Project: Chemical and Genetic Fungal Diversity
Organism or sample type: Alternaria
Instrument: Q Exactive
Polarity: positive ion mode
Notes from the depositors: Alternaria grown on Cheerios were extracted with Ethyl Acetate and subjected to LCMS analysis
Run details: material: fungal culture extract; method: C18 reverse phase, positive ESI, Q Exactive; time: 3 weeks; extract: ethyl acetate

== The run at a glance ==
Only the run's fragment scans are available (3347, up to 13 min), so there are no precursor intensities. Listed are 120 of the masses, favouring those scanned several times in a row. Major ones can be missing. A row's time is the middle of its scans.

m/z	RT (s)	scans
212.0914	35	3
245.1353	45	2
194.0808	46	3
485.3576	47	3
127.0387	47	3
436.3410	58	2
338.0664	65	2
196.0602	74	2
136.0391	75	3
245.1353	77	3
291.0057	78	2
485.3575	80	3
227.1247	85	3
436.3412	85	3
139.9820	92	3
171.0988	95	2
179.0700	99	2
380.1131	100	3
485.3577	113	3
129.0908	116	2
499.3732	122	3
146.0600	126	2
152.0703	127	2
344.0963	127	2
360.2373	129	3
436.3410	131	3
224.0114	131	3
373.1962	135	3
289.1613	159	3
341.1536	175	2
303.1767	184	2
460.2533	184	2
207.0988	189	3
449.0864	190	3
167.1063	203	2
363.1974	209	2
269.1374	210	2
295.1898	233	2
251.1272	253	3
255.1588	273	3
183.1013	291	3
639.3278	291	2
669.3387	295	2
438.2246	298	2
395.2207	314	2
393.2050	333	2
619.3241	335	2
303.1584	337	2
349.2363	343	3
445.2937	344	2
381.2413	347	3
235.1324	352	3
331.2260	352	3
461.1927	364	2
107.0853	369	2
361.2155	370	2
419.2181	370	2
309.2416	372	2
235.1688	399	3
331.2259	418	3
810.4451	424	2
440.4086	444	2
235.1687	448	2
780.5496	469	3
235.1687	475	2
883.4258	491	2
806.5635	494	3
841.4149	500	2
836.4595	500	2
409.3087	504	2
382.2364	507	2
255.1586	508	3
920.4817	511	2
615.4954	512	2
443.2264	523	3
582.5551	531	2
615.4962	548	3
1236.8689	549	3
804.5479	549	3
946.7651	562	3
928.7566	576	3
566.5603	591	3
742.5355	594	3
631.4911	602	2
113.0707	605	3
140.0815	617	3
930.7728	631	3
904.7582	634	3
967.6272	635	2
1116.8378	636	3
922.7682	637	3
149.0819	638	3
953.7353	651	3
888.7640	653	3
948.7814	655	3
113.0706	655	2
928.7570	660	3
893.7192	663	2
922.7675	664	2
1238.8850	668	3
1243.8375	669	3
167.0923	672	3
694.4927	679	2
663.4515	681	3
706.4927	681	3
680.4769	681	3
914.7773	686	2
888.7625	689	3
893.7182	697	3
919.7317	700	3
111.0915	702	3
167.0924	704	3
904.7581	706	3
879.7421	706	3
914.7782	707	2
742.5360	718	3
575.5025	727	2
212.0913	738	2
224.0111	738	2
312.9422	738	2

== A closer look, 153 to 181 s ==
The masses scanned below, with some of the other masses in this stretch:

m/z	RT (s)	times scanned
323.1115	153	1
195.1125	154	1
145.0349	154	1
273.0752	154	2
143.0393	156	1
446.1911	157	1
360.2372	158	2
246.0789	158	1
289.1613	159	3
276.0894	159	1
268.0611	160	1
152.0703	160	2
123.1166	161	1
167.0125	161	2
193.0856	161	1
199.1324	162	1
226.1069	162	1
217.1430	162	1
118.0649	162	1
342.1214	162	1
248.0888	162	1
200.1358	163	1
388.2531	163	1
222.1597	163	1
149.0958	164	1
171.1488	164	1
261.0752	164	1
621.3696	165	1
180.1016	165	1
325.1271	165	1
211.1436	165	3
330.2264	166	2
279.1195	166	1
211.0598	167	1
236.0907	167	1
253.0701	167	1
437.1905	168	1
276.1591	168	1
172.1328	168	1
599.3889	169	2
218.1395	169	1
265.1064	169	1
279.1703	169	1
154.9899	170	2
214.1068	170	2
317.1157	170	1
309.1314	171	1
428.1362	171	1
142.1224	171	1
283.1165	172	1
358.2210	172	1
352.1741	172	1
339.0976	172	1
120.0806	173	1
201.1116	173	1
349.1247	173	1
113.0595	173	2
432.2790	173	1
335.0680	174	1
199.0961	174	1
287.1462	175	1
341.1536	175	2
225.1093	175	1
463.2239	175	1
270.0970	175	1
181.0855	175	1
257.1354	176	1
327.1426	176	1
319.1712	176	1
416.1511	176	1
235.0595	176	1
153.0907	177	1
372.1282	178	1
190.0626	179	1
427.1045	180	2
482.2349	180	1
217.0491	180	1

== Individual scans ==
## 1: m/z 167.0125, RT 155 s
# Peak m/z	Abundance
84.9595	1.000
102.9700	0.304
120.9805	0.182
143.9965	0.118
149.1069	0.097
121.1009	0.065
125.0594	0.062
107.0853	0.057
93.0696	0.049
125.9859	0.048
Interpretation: Likely inorganic or metal-containing ion.

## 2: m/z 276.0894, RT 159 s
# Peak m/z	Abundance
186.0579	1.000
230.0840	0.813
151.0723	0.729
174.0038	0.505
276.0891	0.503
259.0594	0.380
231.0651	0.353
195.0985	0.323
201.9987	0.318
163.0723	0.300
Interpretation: Reads as calcium adduct ion (CaC13H18NO3+).

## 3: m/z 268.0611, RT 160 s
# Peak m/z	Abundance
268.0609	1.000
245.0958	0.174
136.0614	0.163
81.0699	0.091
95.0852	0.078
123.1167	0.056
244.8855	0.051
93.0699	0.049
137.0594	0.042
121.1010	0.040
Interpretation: C10H15NNaO4S+; most likely C10H15NO4S as [M+Na]+. No structure assigned. Another ion of the same compound would help confirm this.
Peaks: 268.0609 = C10H15NNaO4S+ (precursor); 137.0594 = C8H9O2+; 123.1167 = C9H15+; 121.1010 = C9H13+; 95.0852 = C7H11+; 93.0699 = C7H9+; 81.0699 = C6H9+

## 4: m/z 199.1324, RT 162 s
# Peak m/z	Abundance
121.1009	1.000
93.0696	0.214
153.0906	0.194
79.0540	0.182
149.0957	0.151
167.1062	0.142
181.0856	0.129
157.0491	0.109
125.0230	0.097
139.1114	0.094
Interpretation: C11H19O3+; most likely C11H18O3 as [M+H]+. No structure assigned.
Peaks: 167.1062 = C10H15O2+; 153.0906 = C9H13O2+; 149.0957 = C10H13O+; 139.1114 = C9H15O+; 121.1009 = C9H13+; 93.0696 = C7H9+; 79.0540 = C6H7+

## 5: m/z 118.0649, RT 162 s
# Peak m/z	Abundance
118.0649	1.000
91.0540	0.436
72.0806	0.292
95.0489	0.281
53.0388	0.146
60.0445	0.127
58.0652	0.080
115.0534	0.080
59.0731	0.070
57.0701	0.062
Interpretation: Best ion formula, uncertain: C8H8N+.

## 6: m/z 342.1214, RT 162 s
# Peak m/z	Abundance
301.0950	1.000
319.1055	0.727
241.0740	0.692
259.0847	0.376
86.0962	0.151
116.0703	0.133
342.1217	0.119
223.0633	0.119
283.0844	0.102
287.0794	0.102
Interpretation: Fragments with one fitting formula: 116.0703 C5H10NO2+, 86.0962 C5H12N+. Possible markers: 86.0962 (leucine or isoleucine immonium).

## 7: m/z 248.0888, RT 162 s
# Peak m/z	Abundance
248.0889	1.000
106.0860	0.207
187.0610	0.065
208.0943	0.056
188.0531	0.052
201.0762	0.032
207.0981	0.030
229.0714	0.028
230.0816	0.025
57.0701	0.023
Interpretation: Best ion formula, uncertain: C11H15NNaO4+.
Peaks: 248.0889 = C11H15NNaO4+ (precursor); 201.0762 = C10H12NNaO2+•; 106.0860 = C4H12NO2+; 57.0701 = C4H9+

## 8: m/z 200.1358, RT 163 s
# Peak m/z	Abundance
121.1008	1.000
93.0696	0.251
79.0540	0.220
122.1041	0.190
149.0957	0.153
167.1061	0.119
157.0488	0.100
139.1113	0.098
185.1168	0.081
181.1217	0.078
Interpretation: C11H19O3+; most likely C11H18O3 as [M+H]+. No structure assigned. The selected precursor is its M+1 isotope peak.

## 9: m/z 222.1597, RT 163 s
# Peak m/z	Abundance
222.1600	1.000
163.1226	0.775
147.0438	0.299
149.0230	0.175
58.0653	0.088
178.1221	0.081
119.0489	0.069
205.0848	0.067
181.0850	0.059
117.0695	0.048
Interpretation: Best ion formula, uncertain: C12H20N3O+.
Peaks: 222.1600 = C12H20N3O+ (precursor); 178.1221 = C11H16NO+; 163.1226 = C10H15N2+; 119.0489 = C8H7O+; 117.0695 = C9H9+; 58.0653 = C3H8N+

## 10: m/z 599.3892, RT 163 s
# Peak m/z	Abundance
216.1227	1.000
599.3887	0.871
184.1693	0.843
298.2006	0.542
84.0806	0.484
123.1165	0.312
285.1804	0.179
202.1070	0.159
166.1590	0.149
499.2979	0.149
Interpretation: Best ion formula, uncertain: C31H55N2O9+.
Peaks: 599.3887 = C31H55N2O9+ (precursor); 298.2006 = C16H28NO4+; 285.1804 = C14H25N2O4+; 216.1227 = C10H18NO4+; 202.1070 = C9H16NO4+; 184.1693 = C11H22NO+; 166.1590 = C11H20N+; 123.1165 = C9H15+; 84.0806 = C5H10N+

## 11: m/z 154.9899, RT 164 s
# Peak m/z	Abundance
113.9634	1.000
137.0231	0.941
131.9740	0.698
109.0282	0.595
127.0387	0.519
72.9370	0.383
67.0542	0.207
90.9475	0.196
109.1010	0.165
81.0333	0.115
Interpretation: Reads as iron adduct ion (FeC4H7N2O+).

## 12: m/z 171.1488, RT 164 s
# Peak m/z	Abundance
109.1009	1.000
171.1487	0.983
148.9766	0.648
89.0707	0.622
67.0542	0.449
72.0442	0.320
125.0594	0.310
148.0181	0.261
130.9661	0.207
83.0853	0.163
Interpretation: C9H19N2O+; most likely C9H18N2O as [M+H]+. No structure assigned.
Peaks: 171.1487 = C9H19N2O+ (precursor); 109.1009 = C8H13+; 89.0707 = C3H9N2O+; 83.0853 = C6H11+; 72.0442 = C3H6NO+; 67.0542 = C5H7+

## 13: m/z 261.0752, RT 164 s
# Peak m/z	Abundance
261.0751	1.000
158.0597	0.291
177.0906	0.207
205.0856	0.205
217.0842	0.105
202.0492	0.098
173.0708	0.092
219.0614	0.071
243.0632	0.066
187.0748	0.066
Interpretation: Best ion formula, uncertain: C14H13O5+.

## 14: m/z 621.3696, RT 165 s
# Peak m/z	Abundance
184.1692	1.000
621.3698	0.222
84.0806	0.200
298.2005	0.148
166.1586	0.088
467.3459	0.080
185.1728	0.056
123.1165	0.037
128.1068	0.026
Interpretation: Fragments with one fitting formula: 166.1586 C11H20N+, 84.0806 C5H10N+. Possible markers: 84.0806 (lysine or pipecolate immonium). Formula candidates: C28H53N4O11+ 0.10.

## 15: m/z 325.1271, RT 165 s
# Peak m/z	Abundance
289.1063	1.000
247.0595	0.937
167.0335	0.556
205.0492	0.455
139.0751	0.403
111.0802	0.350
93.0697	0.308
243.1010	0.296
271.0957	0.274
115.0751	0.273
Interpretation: C16H21O7+; most likely C16H20O7 as [M+H]+. No structure assigned.
Peaks: 289.1063 = C16H17O5+; 271.0957 = C16H15O4+; 247.0595 = C13H11O5+; 243.1010 = C15H15O3+; 205.0492 = C11H9O4+; 167.0335 = C8H7O4+; 139.0751 = C8H11O2+; 115.0751 = C6H11O2+; 111.0802 = C7H11O+; 93.0697 = C7H9+

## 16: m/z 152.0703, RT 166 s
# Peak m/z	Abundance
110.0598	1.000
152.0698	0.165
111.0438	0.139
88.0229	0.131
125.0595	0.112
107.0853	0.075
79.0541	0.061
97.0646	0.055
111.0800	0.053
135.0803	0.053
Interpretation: C8H10NO2+; most likely C8H9NO2 as [M+H]+. No structure assigned.
Peaks: 152.0698 = C8H10NO2+ (precursor); 125.0595 = C7H9O2+; 111.0438 = C6H7O2+; 110.0598 = C6H8NO+; 97.0646 = C6H9O+; 79.0541 = C6H7+
Candidates for C8H9NO2 [M+H]+, with the chance of each: Acetaminophen, CC(=O)Nc1ccc(O)cc1 26%; N-[(E)-2-(furan-3-yl)ethenyl]acetamide, CC(=O)NC=Cc1ccoc1 10%; 3-Acetamidophenol, CC(=O)Nc1cccc(O)c1 9%; something else 55%

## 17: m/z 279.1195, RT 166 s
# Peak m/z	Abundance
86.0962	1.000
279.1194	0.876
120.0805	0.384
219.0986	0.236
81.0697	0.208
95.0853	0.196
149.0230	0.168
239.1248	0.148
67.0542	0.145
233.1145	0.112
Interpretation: The ion is best explained as C11H15N6O3+.
Peaks: 279.1194 = C11H15N6O3+ (precursor); 233.1145 = C10H13N6O+; 219.0986 = C9H11N6O+; 120.0805 = C8H10N+; 95.0853 = C7H11+; 86.0962 = C5H12N+; 81.0697 = C6H9+; 67.0542 = C5H7+

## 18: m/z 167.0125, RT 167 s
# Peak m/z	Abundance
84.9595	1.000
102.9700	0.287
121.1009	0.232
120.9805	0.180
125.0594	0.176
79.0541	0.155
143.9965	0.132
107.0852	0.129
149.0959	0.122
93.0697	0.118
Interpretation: Reads as calcium adduct ion (CaC5H7N2O2+). This scan alone may not settle the call.

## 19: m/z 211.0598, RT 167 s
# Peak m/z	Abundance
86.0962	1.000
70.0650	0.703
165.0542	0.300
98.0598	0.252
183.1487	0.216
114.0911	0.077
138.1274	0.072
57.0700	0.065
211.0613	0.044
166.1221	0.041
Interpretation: Precursor loses CH2O2 to 165.0542. Fragments with one fitting formula: 57.0700 C4H9+.

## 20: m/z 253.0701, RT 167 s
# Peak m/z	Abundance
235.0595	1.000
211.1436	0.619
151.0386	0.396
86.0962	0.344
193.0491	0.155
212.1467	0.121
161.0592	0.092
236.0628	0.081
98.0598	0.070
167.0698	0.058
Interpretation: Precursor loses H2O to 235.0595, C2H4O2 to 193.0491. Fragments with one fitting formula: 98.0598 C5H8NO+.

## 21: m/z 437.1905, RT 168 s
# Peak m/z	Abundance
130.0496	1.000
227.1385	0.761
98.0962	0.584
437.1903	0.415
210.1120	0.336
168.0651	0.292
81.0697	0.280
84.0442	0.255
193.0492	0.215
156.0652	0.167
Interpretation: Formula candidates: C21H29N2O8+ 0.69. Assuming C21H29N2O8+: peaks explained: 227.1385 C11H19N2O3+, 210.1120 C11H16NO3+, 193.0492 C10H9O4+, 168.0651 C8H10NO3+, 156.0652 C7H10NO3+, 130.0496 C5H8NO3+, 98.0962 C6H12N+, 84.0442 C4H6NO+, 81.0697 C6H9+.

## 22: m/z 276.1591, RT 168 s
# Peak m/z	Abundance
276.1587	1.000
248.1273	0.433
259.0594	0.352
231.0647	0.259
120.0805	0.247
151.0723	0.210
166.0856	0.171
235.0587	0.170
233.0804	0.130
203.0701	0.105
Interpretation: Best ion formula, uncertain: C16H22NO3+.

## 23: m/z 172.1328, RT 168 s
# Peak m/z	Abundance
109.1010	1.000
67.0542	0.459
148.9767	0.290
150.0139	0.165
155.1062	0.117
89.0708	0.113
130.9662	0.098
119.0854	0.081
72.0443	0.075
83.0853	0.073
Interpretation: C9H18NO2+; most likely C9H14O2 as [M+NH4]+. No structure assigned.
Peaks: 155.1062 = C9H15O2+; 119.0854 = C9H11+; 109.1010 = C8H13+; 83.0853 = C6H11+; 67.0542 = C5H7+

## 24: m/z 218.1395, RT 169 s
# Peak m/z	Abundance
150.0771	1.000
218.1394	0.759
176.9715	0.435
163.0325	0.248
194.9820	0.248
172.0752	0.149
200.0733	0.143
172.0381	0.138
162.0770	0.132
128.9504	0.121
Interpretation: The ion is C11H16N5+. This scan alone may not settle the call.

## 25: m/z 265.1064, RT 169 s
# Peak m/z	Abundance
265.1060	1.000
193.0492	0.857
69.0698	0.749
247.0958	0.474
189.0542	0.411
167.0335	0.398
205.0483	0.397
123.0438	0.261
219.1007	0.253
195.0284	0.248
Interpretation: The ion is C14H17O5+.
Peaks: 265.1060 = C14H17O5+ (precursor); 247.0958 = C14H15O4+; 219.1007 = C13H15O3+; 205.0483 = C11H9O4+; 195.0284 = C9H7O5+; 193.0492 = C10H9O4+; 189.0542 = C11H9O3+; 167.0335 = C8H7O4+; 123.0438 = C7H7O2+; 69.0698 = C5H9+

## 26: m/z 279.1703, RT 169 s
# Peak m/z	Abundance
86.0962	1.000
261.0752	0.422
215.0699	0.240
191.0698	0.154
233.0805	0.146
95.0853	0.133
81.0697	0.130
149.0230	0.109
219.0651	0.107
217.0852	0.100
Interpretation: C15H23N2O3+; most likely C15H22N2O3 as [M+H]+. No structure assigned.
Peaks: 191.0698 = C11H11O3+; 149.0230 = C8H5O3+; 95.0853 = C7H11+; 86.0962 = C5H12N+; 81.0697 = C6H9+

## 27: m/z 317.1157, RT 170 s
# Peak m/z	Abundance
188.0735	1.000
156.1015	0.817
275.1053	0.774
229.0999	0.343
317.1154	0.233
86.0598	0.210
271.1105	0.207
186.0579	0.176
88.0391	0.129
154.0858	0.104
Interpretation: C13H21N2O5S+; most likely C13H20N2O5S as [M+H]+. No structure assigned.
Peaks: 317.1154 = C13H21N2O5S+ (precursor); 275.1053 = C11H19N2O4S+; 271.1105 = C12H19N2O3S+; 229.0999 = C10H17N2O2S+; 188.0735 = C8H14NO2S+; 186.0579 = C8H12NO2S+; 156.1015 = C8H14NO2+; 154.0858 = C8H12NO2+; 88.0391 = C3H6NO2+; 86.0598 = C4H8NO+

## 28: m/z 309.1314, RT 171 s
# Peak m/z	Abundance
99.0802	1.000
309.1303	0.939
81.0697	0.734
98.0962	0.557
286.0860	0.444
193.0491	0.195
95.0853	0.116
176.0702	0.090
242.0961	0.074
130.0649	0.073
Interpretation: Fragments with one fitting formula: 130.0649 C9H8N+, 99.0802 C6H11O+, 98.0962 C6H12N+, 95.0853 C7H11+, 81.0697 C6H9+.

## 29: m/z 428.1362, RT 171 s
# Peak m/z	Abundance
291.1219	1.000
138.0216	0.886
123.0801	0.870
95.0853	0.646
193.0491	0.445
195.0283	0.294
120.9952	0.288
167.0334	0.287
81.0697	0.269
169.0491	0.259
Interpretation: C19H26NO8S+; most likely C19H25NO8S as [M+H]+. No structure assigned.
Peaks: 291.1219 = C16H19O5+; 195.0283 = C9H7O5+; 193.0491 = C10H9O4+; 169.0491 = C8H9O4+; 167.0334 = C8H7O4+; 138.0216 = C3H8NO3S+; 123.0801 = C8H11O+; 120.9952 = C3H5O3S+; 95.0853 = C7H11+; 81.0697 = C6H9+

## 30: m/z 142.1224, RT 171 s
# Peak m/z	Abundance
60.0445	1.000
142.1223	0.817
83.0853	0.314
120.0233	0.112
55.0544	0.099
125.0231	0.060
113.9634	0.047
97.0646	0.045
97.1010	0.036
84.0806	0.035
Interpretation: C8H16NO+; most likely C8H15NO as [M+H]+. No structure assigned.
Peaks: 142.1223 = C8H16NO+ (precursor); 97.0646 = C6H9O+; 83.0853 = C6H11+; 60.0445 = C2H6NO+; 55.0544 = C4H7+
Candidates for C8H15NO [M+H]+, with the chance of each: N-Cyclohexylacetamide, CC(=O)NC1CCCCC1 47%; something else 53%

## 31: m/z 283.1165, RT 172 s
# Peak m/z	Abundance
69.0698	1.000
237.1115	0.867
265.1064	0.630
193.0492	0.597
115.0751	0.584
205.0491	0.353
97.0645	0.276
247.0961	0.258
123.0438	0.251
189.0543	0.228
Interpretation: C14H19O6+; most likely C14H18O6 as [M+H]+. No structure assigned.
Peaks: 265.1064 = C14H17O5+; 247.0961 = C14H15O4+; 237.1115 = C13H17O4+; 205.0491 = C11H9O4+; 193.0492 = C10H9O4+; 189.0543 = C11H9O3+; 123.0438 = C7H7O2+; 115.0751 = C6H11O2+; 97.0645 = C6H9O+; 69.0698 = C5H9+
Candidates for C14H18O6 [M+H]+, with the chance of each: O=C(O)Cc1cc(O)cc(O)c1C(=O)CCCCCO (in silico) 13%; CC(O)CCCC(=O)c1c(O)cc(O)cc1CC(=O)O (in silico) 6%; something else 81%

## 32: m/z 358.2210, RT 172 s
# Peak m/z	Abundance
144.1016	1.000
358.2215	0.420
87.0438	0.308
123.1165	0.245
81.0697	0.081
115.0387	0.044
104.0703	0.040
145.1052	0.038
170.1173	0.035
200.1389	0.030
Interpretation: C18H32NO6+; most likely C18H31NO6 as [M+H]+. No structure assigned.
Peaks: 358.2215 = C18H32NO6+ (precursor); 144.1016 = C7H14NO2+; 123.1165 = C9H15+; 115.0387 = C5H7O3+; 104.0703 = C4H10NO2+; 87.0438 = C4H7O2+; 81.0697 = C6H9+

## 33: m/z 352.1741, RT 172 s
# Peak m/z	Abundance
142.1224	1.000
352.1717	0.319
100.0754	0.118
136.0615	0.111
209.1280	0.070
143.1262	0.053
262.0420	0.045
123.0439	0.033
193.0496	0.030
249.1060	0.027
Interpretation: Best ion formula, uncertain: C18H26NO6+.
Peaks: 352.1717 = C18H26NO6+ (precursor); 142.1224 = C8H16NO+; 100.0754 = C5H10NO+

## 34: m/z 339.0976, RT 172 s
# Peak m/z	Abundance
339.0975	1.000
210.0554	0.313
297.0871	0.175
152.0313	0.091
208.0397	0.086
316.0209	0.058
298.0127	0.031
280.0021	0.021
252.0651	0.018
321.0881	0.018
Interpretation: Appears at about the same time as scan 27, and the two masses fit one molecule, C13H20N2O5S, as [M+H]+ there and [M+Na]+ here. That would make the ion C13H20N2NaO5S+.
Peaks: 339.0975 = C13H20N2NaO5S+ (precursor); 321.0881 = C13H18N2NaO4S+; 297.0871 = C11H18N2NaO4S+; 252.0651 = C10H15NNaO3S+; 210.0554 = C8H13NNaO2S+; 208.0397 = C8H11NNaO2S+; 152.0313 = C5H7NNaO3+

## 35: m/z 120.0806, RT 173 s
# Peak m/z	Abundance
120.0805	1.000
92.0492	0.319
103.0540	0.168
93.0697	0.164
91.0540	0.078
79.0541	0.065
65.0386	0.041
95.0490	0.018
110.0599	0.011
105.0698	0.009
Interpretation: The ion is C8H10N+. Possibly formed in the source.
Peaks: 120.0805 = C8H10N+ (precursor); 103.0540 = C8H7+; 93.0697 = C7H9+; 92.0492 = C6H6N+; 91.0540 = C7H7+; 79.0541 = C6H7+; 65.0386 = C5H5+

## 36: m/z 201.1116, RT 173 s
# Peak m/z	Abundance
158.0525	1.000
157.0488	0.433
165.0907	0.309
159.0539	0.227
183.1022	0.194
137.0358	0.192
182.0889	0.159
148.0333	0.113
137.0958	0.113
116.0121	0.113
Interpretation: C10H17O4+; most likely C10H16O4 as [M+H]+. No structure assigned.

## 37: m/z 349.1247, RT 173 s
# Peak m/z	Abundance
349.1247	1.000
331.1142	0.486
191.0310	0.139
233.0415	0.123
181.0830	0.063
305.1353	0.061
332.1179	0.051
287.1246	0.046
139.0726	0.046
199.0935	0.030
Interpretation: C16H22NaO7+; most likely C16H22O7 as [M+Na]+. No structure assigned.
Peaks: 349.1247 = C16H22NaO7+ (precursor); 331.1142 = C16H20NaO6+; 305.1353 = C15H22NaO5+; 287.1246 = C15H20NaO4+; 233.0415 = C10H10NaO5+; 199.0935 = C8H16NaO4+; 191.0310 = C8H8NaO4+; 181.0830 = C8H14NaO3+; 139.0726 = C6H12NaO2+

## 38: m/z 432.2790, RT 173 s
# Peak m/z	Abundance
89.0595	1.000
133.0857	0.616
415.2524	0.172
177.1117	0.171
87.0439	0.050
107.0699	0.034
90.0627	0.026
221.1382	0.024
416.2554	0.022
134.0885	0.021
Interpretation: [M+NH4]+ of C18H38O10, probably Nonaethylene glycol, OCCOCCOCCOCCOCCOCCOCCOCCOCCO. Likely class: Organooxygen compounds.
Peaks: 415.2524 = C18H39O10+; 177.1117 = C8H17O4+ (*CCOCCOCCOCCO); 133.0857 = C6H13O3+ (*CCOCCOCCO); 89.0595 = C4H9O2+ (*CCOCCO); 87.0439 = C4H7O2+
Candidates for C18H38O10 [M+NH4]+, with the chance of each: Nonaethylene glycol, OCCOCCOCCOCCOCCOCCOCCOCCOCCO 88%; something else 12%

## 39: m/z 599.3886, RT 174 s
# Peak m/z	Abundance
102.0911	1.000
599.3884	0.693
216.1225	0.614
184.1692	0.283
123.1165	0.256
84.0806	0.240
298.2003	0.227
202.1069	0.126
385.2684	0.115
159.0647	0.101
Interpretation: Formula candidates: C31H55N2O9+ 0.67. Assuming C31H55N2O9+: fragment formulas: 385.2684 C20H37N2O5+, 298.2003 C16H28NO4+, 216.1225 C10H18NO4+, 202.1069 C9H16NO4+, 184.1692 C11H22NO+, 159.0647 C7H11O4+, 123.1165 C9H15+, 102.0911 C5H12NO+, 84.0806 C5H10N+.

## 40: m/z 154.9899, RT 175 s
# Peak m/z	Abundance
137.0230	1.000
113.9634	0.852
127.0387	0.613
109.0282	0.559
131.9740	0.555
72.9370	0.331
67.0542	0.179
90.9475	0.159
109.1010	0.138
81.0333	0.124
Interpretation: Reads as iron adduct ion (FeC4H7N2O+).

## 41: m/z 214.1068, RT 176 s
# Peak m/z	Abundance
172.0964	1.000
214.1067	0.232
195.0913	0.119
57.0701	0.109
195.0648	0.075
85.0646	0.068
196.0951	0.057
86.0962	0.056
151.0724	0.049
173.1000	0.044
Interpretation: C10H16NO4+; most likely C10H15NO4 as [M+H]+. No structure assigned.
Peaks: 214.1067 = C10H16NO4+ (precursor); 172.0964 = C8H14NO3+; 86.0962 = C5H12N+; 85.0646 = C5H9O+; 57.0701 = C4H9+

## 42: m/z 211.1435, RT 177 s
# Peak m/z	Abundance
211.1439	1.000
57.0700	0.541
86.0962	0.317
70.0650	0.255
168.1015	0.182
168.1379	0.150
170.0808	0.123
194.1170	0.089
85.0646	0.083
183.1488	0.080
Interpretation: The ion is C11H19N2O2+.
Peaks: 211.1439 = C11H19N2O2+ (precursor); 194.1170 = C11H16NO2+; 183.1488 = C10H19N2O+; 168.1379 = C10H18NO+; 168.1015 = C9H14NO2+; 86.0962 = C5H12N+; 85.0646 = C5H9O+; 70.0650 = C4H8N+; 57.0700 = C4H9+

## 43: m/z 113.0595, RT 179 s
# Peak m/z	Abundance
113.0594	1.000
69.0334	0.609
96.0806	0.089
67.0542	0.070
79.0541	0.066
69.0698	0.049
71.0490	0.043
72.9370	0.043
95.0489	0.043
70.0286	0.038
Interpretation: [M+H-H2O]+ of C6H10O3; best candidate, uncertain: (Hydroxyethyl)methacrylate, C=C(C)C(=O)OCCO.
Peaks: 113.0594 = C6H9O2+ (precursor); 95.0489 = C6H7O+; 71.0490 = C4H7O+; 69.0698 = C5H9+; 69.0334 = C4H5O+; 67.0542 = C5H7+
Candidates for C6H10O3 [M+H-H2O]+, with the chance of each: (Hydroxyethyl)methacrylate, C=C(C)C(=O)OCCO 66%; something else 34%

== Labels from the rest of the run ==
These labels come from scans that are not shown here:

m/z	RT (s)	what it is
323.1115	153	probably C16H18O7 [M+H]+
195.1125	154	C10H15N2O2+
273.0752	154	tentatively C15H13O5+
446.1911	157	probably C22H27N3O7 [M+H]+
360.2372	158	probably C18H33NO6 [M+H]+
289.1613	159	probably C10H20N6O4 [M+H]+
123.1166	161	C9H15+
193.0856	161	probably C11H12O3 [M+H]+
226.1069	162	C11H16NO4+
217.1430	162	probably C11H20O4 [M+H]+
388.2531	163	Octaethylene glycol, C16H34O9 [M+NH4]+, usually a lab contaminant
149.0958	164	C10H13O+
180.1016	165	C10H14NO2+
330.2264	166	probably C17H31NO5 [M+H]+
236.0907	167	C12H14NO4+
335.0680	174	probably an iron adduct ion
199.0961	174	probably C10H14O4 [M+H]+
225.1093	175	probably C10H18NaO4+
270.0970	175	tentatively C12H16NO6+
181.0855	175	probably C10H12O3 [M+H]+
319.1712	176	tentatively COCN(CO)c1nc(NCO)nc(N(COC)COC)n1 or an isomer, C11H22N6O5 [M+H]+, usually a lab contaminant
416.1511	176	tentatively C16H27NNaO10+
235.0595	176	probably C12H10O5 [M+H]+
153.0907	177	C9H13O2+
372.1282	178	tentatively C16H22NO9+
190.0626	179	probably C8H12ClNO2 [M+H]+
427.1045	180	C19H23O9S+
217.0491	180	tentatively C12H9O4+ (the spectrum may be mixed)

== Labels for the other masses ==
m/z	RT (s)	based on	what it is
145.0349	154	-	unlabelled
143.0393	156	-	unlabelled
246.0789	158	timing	probably [M+H]+ of the molecule that gives 268.0611 (C10H15NO4S)
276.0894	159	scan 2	probably a calcium adduct ion
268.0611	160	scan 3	probably C10H15NO4S [M+Na]+
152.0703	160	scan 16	probably C8H9NO2 [M+H]+
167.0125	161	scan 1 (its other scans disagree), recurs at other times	probably an inorganic or metal-containing ion (perhaps background, or a peak's tail)
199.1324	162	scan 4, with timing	probably [M+H-H2O]+ of the molecule that gives 217.1430 (C11H20O4)
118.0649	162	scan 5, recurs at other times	tentatively C8H8N+ (perhaps background, or a peak's tail)
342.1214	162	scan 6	unlabelled
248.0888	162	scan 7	tentatively C11H15NNaO4+
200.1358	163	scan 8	perhaps an isotope peak of C11H19O3+
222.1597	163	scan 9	tentatively C12H20N3O+
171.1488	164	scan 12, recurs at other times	probably C9H18N2O [M+H]+ (perhaps background, or a peak's tail)
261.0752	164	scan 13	tentatively C14H13O5+
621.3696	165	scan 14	unlabelled
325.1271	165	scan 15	probably C16H20O7 [M+H]+
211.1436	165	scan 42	C11H19N2O2+
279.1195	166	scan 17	C11H15N6O3+
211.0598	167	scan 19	unlabelled
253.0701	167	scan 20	unlabelled
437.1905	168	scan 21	unlabelled
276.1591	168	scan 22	tentatively C16H22NO3+
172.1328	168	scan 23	probably C9H14O2 [M+NH4]+
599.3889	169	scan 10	tentatively C31H55N2O9+
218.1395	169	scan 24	probably C11H16N5+
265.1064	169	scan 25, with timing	probably [M+H-H2O]+ of the molecule that gives 283.1165 (C14H18O6)
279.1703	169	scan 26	probably C15H22N2O3 [M+H]+
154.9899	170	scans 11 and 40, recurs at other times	probably an iron adduct ion (perhaps background, or a peak's tail)
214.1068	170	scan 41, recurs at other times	probably C10H15NO4 [M+H]+ (perhaps background, or a peak's tail)
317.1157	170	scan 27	probably C13H20N2O5S [M+H]+
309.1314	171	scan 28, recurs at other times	unlabelled (perhaps background, or a peak's tail)
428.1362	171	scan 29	probably C19H25NO8S [M+H]+
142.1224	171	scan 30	probably C8H15NO [M+H]+
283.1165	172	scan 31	probably C14H18O6 [M+H]+
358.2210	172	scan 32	probably C18H31NO6 [M+H]+
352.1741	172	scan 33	tentatively C18H26NO6+
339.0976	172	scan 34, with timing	probably [M+Na]+ of the molecule that gives 317.1157 (C13H20N2O5S)
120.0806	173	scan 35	C8H10N+
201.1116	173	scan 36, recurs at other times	probably C10H16O4 [M+H]+ (perhaps background, or a peak's tail)
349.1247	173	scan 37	probably C16H22O7 [M+Na]+
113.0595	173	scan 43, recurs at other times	tentatively (Hydroxyethyl)methacrylate, C6H10O3 [M+H-H2O]+, usually a lab contaminant (perhaps background, or a peak's tail)
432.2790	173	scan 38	likely Nonaethylene glycol, C18H38O10 [M+NH4]+, usually a lab contaminant
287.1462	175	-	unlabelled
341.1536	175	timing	probably [M+Na]+ of the molecule that gives 319.1712 (tentatively COCN(CO)c1nc(NCO)nc(N(COC)COC)n1 or an isomer), usually a lab contaminant
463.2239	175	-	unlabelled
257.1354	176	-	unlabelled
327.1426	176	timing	probably [M+H]+ of the molecule that gives 349.1247 (C16H22O7)
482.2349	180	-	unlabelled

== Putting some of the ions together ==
- At 160 s, 2 masses probably come from one molecule, C10H15NO4S: 268.0611 [M+Na]+ and 246.0789 [M+H]+.
- At 162 s, 2 masses probably come from one molecule, C11H20O4: 217.1430 [M+H]+ and 199.1324 [M+H-H2O]+.
- At 170 s, 2 masses probably come from one molecule, C13H20N2O5S: 317.1157 [M+H]+ and 339.0976 [M+Na]+.
- At 172 s, 2 masses probably come from one molecule, C14H18O6: 283.1165 [M+H]+ and 265.1064 [M+H-H2O]+.
- At 173 s, 2 masses probably come from one molecule, C16H22O7: 349.1247 [M+Na]+ and 327.1426 [M+H]+.
- At 176 s, 2 masses probably come from one molecule, tentatively COCN(CO)c1nc(NCO)nc(N(COC)COC)n1 or an isomer (C11H22N6O5), usually a lab contaminant: 319.1712 [M+H]+ and 341.1536 [M+Na]+.